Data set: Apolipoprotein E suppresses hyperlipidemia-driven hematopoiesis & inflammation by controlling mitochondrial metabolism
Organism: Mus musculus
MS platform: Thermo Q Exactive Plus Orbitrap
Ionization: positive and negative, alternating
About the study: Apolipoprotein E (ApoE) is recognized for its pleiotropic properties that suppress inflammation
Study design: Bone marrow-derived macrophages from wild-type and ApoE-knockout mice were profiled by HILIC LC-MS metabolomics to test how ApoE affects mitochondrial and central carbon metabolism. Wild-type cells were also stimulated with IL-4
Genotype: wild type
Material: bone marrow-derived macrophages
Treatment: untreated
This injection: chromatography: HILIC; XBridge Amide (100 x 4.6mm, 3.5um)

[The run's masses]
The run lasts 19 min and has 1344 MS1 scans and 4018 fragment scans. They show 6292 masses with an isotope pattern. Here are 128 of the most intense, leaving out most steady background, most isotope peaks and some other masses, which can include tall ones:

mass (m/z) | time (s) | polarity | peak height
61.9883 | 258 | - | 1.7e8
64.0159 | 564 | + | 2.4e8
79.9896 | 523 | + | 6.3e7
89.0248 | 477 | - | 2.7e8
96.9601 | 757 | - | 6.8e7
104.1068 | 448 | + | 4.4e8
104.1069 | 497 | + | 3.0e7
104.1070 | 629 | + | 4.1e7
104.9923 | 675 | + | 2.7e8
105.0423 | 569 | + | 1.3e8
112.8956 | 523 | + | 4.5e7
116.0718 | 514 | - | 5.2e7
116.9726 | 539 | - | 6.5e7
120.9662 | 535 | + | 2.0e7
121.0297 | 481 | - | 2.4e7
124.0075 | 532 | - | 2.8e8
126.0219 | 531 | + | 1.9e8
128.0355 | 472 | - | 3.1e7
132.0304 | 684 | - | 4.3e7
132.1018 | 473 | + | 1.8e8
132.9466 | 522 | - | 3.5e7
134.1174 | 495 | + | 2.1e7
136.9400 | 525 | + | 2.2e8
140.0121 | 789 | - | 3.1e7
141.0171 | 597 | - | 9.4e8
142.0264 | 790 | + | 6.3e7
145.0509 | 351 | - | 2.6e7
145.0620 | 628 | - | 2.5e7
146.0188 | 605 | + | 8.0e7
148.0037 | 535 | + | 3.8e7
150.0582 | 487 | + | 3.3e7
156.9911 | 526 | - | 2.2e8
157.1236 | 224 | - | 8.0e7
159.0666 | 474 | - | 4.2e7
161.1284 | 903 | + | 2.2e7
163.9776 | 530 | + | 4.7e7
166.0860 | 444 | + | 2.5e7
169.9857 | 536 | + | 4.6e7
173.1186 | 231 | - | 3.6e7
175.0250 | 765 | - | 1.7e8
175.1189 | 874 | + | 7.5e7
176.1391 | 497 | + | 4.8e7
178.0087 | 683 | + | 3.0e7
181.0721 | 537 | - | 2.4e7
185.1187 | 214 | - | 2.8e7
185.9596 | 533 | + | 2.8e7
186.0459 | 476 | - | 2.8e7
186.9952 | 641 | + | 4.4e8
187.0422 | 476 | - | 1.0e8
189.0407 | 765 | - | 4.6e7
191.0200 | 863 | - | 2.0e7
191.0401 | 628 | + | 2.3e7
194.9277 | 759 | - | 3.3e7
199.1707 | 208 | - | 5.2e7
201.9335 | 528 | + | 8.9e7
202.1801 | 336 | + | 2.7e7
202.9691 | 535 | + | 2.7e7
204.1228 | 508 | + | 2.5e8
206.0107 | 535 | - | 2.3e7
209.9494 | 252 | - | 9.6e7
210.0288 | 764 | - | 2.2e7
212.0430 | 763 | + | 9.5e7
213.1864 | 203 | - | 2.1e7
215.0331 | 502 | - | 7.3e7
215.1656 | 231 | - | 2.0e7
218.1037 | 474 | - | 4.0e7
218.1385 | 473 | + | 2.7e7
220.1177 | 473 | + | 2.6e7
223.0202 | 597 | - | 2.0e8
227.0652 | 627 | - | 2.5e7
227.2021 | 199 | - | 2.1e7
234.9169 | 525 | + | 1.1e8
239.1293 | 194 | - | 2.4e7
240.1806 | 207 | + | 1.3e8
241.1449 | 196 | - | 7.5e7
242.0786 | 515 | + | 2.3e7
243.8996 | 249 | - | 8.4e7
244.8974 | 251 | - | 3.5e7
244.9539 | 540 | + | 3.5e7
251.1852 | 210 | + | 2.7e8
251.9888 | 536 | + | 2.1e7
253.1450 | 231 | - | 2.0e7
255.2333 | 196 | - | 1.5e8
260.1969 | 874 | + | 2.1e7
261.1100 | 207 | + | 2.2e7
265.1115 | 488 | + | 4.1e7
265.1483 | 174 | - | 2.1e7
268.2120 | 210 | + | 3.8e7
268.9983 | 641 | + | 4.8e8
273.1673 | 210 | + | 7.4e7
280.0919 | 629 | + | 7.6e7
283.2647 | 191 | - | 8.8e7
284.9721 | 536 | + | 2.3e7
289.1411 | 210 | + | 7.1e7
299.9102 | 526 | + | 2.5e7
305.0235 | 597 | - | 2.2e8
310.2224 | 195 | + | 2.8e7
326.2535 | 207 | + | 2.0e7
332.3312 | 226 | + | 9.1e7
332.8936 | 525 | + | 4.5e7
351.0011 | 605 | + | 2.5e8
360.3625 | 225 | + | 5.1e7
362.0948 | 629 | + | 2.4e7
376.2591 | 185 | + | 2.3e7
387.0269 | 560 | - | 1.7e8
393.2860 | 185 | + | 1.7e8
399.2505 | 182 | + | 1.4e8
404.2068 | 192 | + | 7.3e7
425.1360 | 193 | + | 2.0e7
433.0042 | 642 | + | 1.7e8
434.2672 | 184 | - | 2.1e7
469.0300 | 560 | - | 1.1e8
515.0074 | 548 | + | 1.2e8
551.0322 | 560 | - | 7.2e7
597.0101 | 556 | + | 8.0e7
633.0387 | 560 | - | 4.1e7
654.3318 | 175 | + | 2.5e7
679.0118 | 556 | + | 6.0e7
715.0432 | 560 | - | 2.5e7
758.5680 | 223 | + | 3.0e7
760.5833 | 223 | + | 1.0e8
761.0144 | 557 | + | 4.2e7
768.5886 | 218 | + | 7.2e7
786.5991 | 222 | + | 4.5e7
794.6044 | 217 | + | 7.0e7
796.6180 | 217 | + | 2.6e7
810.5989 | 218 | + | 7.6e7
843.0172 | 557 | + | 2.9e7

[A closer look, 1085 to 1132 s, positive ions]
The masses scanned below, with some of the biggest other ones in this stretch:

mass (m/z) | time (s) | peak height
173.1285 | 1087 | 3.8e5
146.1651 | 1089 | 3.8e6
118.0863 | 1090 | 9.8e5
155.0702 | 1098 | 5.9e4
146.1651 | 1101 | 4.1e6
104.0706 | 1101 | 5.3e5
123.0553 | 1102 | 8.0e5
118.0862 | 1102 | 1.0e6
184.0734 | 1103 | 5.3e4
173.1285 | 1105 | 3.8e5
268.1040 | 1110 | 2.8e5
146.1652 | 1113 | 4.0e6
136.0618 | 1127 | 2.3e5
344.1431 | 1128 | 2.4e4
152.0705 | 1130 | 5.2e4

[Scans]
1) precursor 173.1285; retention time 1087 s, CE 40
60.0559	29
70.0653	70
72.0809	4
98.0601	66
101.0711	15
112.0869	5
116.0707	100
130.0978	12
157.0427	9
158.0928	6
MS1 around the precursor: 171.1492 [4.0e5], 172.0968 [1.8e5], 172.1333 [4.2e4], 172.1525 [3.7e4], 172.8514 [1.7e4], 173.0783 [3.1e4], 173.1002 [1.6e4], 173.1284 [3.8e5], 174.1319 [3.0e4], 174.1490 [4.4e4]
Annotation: The ion is C8H17N2O2+.
Assigned peaks:
  116.0707 = C5H10NO2+ (loss of C3H7N)
  101.0711 = C4H9N2O+ (loss of C4H8O)
  98.0601 = C5H8NO+ (loss of C3H9NO)
  72.0809 = C4H10N+
  70.0653 = C4H8N+

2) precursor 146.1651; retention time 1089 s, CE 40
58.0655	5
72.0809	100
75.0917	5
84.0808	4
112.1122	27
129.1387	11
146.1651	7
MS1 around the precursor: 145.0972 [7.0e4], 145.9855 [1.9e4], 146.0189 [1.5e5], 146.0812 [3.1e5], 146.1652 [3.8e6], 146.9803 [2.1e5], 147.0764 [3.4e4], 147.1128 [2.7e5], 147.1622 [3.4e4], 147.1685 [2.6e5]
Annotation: Putatively spermidine (C7H19N3, [M+H]+): NCCCCNCCCN.
Assigned peaks:
  146.1651 = C7H20N3+ precursor
  129.1387 = C7H17N2+ (loss of NH3)
  75.0917 = C3H11N2+ (loss of C4H9N)
  72.0809 = C4H10N+ (loss of C3H10N2)
  58.0655 = C3H8N+ (loss of C4H12N2)

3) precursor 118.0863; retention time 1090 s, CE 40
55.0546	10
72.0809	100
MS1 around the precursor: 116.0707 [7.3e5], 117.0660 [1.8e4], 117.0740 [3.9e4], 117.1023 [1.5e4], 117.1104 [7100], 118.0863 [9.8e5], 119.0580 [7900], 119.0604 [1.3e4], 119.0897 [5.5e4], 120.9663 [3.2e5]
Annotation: The ion is C5H12NO2+.
Assigned peaks:
  72.0809 = C4H10N+ (loss of CH2O2)
  55.0546 = C4H7+ (loss of CH5NO2)

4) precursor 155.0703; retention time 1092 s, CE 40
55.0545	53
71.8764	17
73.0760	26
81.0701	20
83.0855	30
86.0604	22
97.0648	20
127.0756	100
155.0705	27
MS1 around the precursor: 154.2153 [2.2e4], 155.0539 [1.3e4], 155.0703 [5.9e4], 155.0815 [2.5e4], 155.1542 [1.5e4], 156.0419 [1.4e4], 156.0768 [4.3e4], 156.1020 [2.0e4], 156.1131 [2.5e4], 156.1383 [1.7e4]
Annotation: The ion is C8H11O3+.
Assigned peaks:
  155.0705 = C8H11O3+ precursor
  127.0756 = C7H11O2+ (loss of CO)
  97.0648 = C6H9O+ (loss of C2H2O2)
  83.0855 = C6H11+ (loss of C2O3)
  81.0701 = C6H9+ (loss of C2H2O3)
  55.0545 = C4H7+

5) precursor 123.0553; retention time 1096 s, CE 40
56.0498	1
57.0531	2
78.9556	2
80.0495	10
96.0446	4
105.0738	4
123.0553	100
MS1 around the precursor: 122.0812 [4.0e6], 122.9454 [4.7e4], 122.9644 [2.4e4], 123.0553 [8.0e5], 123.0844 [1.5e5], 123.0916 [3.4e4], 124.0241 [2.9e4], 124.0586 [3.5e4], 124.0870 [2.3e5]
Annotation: Best structure, with high confidence: Nicotinamide, NC(=O)c1cccnc1 (C6H6N2O, [M+H]+).
Candidates for C6H6N2O [M+H]+, with the chance of each:
  Nicotinamide, NC(=O)c1cccnc1: 91%
  something else: 9%
Assigned peaks:
  123.0553 = C6H7N2O+ precursor
  96.0446 = C5H6NO+ (loss of HCN)
  80.0495 = C5H6N+ (loss of HNCO)
  56.0498 = C3H6N+ (loss of C3HNO)

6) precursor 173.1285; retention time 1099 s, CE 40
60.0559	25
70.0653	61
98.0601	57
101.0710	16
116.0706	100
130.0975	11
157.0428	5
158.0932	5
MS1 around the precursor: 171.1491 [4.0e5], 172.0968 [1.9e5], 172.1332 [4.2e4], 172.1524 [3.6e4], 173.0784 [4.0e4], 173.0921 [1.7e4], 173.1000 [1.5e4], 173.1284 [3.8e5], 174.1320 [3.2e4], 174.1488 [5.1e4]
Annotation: The ion is C8H17N2O2+.
Assigned peaks:
  116.0706 = C5H10NO2+ (loss of C3H7N)
  101.0710 = C4H9N2O+ (loss of C4H8O)
  98.0601 = C5H8NO+ (loss of C3H9NO)
  70.0653 = C4H8N+

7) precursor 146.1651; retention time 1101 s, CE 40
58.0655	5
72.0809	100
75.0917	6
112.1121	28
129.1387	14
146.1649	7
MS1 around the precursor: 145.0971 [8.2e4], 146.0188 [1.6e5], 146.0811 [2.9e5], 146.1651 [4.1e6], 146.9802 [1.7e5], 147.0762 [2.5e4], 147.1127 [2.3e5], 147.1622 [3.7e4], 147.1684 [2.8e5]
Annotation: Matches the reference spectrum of spermidine. Formula C7H19N3, ion [M+H]+, structure NCCCCNCCCN.
Assigned peaks:
  146.1649 = C7H20N3+ precursor
  129.1387 = C7H17N2+ (loss of NH3)
  75.0917 = C3H11N2+ (loss of C4H9N)
  72.0809 = C4H10N+ (loss of C3H10N2)
  58.0655 = C3H8N+ (loss of C4H12N2)

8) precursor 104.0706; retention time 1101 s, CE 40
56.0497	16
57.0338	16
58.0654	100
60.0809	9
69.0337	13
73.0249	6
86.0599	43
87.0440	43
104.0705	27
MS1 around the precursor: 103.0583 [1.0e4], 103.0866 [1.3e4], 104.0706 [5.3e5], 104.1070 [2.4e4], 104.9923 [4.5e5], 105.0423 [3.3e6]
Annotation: C4H10NO2+; most likely C4H9NO2 as [M+H]+. No structure assigned.
Assigned peaks:
  104.0705 = C4H10NO2+ precursor
  87.0440 = C4H7O2+ (loss of NH3)
  86.0599 = C4H8NO+ (loss of H2O)
  69.0337 = C4H5O+ (loss of H2O + NH3)
  60.0809 = C3H10N+ (loss of CO2)
  58.0654 = C3H8N+ (loss of CH2O2)
  57.0338 = C3H5O+ (loss of CH5NO)
  56.0497 = C3H6N+ (loss of CH4O2)

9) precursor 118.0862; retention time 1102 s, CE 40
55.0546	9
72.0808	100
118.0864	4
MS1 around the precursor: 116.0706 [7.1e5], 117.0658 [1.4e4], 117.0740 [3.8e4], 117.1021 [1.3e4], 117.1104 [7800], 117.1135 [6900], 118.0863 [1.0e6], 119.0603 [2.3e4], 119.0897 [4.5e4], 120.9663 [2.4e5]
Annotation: The ion is C5H12NO2+. Likely class: Carboxylic acids and derivatives.
Assigned peaks:
  118.0864 = C5H12NO2+ precursor
  72.0808 = C4H10N+ (loss of CH2O2)
  55.0546 = C4H7+ (loss of CH5NO2)

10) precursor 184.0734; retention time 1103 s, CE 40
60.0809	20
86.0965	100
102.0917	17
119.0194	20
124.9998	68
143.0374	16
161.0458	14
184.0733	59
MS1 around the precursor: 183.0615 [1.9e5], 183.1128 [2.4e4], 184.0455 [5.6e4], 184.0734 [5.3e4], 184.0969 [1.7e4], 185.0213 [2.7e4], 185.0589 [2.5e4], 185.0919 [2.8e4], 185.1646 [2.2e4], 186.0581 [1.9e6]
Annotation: The ion is C5H15NO4P+.
Assigned peaks:
  184.0733 = C5H15NO4P+ precursor
  124.9998 = C2H6O4P+ (loss of C3H9N)
  102.0917 = C5H12NO+ (loss of H3O3P)
  86.0965 = C5H12N+ (loss of H3PO4)
  60.0809 = C3H10N+

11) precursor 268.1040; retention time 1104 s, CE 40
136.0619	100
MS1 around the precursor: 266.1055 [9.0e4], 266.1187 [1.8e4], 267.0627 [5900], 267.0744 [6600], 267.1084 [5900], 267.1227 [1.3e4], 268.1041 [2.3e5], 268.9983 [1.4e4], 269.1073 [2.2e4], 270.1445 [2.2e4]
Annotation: The ion is C10H14N5O4+.
Candidates for C10H13N5O4 [M+H]+, with the chance of each:
  Adenosine, Nc1ncnc2c1ncn2C1OC(CO)C(O)C1O: 30%
  2-(hydroxymethyl)-5-(2-imino-1H-purin-9-yl)oxolane-3,4-diol, N=c1nc2c(c[nH]1)ncn2C1OC(CO)C(O)C1O: 4%
  something else: 66%
Assigned peaks:
  136.0619 = C5H6N5+

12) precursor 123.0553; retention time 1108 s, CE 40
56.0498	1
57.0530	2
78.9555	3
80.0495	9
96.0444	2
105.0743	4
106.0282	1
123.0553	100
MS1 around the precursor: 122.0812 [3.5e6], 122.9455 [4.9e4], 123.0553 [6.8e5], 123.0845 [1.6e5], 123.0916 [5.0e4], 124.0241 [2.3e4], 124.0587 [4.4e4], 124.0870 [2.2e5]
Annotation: Best structure, with high confidence: Nicotinamide, NC(=O)c1cccnc1 (C6H6N2O, [M+H]+).
Candidates for C6H6N2O [M+H]+, with the chance of each:
  Nicotinamide, NC(=O)c1cccnc1: 91%
  something else: 9%
Assigned peaks:
  123.0553 = C6H7N2O+ precursor
  106.0282 = C6H4NO+ (loss of NH3)
  96.0444 = C5H6NO+ (loss of HCN)
  80.0495 = C5H6N+ (loss of HNCO)
  56.0498 = C3H6N+ (loss of C3HNO)

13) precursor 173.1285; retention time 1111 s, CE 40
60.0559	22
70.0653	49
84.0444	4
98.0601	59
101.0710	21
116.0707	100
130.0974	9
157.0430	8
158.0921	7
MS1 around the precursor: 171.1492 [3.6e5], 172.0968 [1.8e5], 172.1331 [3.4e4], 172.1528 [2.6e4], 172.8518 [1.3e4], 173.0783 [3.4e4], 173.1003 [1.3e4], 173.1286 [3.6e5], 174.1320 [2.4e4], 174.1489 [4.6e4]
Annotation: The ion is C8H17N2O2+.
Assigned peaks:
  116.0707 = C5H10NO2+ (loss of C3H7N)
  101.0710 = C4H9N2O+ (loss of C4H8O)
  98.0601 = C5H8NO+ (loss of C3H9NO)
  84.0444 = C4H6NO+ (loss of C4H11NO)
  70.0653 = C4H8N+

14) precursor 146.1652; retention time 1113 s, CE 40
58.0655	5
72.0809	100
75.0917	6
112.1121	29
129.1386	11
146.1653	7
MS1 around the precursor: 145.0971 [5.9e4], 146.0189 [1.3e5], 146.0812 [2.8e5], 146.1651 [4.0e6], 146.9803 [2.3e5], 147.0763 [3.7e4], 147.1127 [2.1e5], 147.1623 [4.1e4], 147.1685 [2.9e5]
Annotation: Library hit: spermidine; C7H19N3; [M+H]+; NCCCCNCCCN.
Assigned peaks:
  146.1653 = C7H20N3+ precursor
  129.1386 = C7H17N2+ (loss of NH3)
  75.0917 = C3H11N2+ (loss of C4H9N)
  72.0809 = C4H10N+ (loss of C3H10N2)
  58.0655 = C3H8N+ (loss of C4H12N2)

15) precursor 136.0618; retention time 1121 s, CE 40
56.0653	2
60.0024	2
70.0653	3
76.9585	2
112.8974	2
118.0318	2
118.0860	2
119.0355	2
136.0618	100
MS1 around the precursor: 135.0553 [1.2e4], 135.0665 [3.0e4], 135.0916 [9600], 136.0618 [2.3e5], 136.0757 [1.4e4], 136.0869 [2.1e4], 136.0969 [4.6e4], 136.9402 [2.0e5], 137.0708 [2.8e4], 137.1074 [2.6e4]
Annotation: Best ion formula, uncertain: C5H6N5+.

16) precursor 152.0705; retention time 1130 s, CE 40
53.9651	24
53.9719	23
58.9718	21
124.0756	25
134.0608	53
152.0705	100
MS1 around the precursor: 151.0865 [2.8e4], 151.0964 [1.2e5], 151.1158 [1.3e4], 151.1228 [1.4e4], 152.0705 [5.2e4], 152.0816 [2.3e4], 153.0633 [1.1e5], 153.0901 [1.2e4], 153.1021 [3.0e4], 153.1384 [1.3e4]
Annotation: The ion is C8H10NO2+.
Candidates, with the chance of each:
  2-hydroxy-1,2,6,7-tetrahydrocyclopenta[b]pyridin-5-one, O=C1CCC2=C1C=CC(O)N2 as [M+H]+: 22%
  pyridoxine, Cc1ncc(CO)c(CO)c1O as [M+H-H2O]+: 11%
  1-azaspiro[4.4]non-2-ene-4,9-dione, O=C1C=CNC12CCCC2=O as [M+H]+: 5%
  something else: 62%
Assigned peaks:
  152.0705 = C8H10NO2+ precursor
  134.0608 = C8H8NO+ (loss of H2O)
  124.0756 = C7H10NO+ (loss of CO)

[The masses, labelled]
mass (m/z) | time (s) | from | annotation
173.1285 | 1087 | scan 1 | C8H17N2O2+
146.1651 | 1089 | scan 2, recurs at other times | putatively spermidine, C7H19N3 [M+H]+ (perhaps background, or a peak's tail)
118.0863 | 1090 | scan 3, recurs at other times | C5H12NO2+ (perhaps background, or a peak's tail)
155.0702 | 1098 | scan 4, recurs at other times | C8H11O3+ (perhaps background, or a peak's tail)
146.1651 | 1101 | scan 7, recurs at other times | putatively spermidine, C7H19N3 [M+H]+ (perhaps background, or a peak's tail)
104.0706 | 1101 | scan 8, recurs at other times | probably C4H9NO2 [M+H]+ (perhaps background, or a peak's tail)
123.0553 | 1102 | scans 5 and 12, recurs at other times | Nicotinamide, C6H6N2O [M+H]+ (perhaps background, or a peak's tail)
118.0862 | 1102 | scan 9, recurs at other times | C5H12NO2+ (perhaps background, or a peak's tail)
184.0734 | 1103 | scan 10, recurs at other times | C5H15NO4P+ (perhaps background, or a peak's tail)
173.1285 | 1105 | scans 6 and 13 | C8H17N2O2+
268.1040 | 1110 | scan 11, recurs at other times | C10H14N5O4+ (perhaps background, or a peak's tail)
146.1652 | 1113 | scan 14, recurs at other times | putatively spermidine, C7H19N3 [M+H]+ (perhaps background, or a peak's tail)
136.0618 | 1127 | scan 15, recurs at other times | tentatively C5H6N5+ (perhaps background, or a peak's tail)
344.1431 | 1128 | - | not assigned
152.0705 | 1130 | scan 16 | C8H10NO2+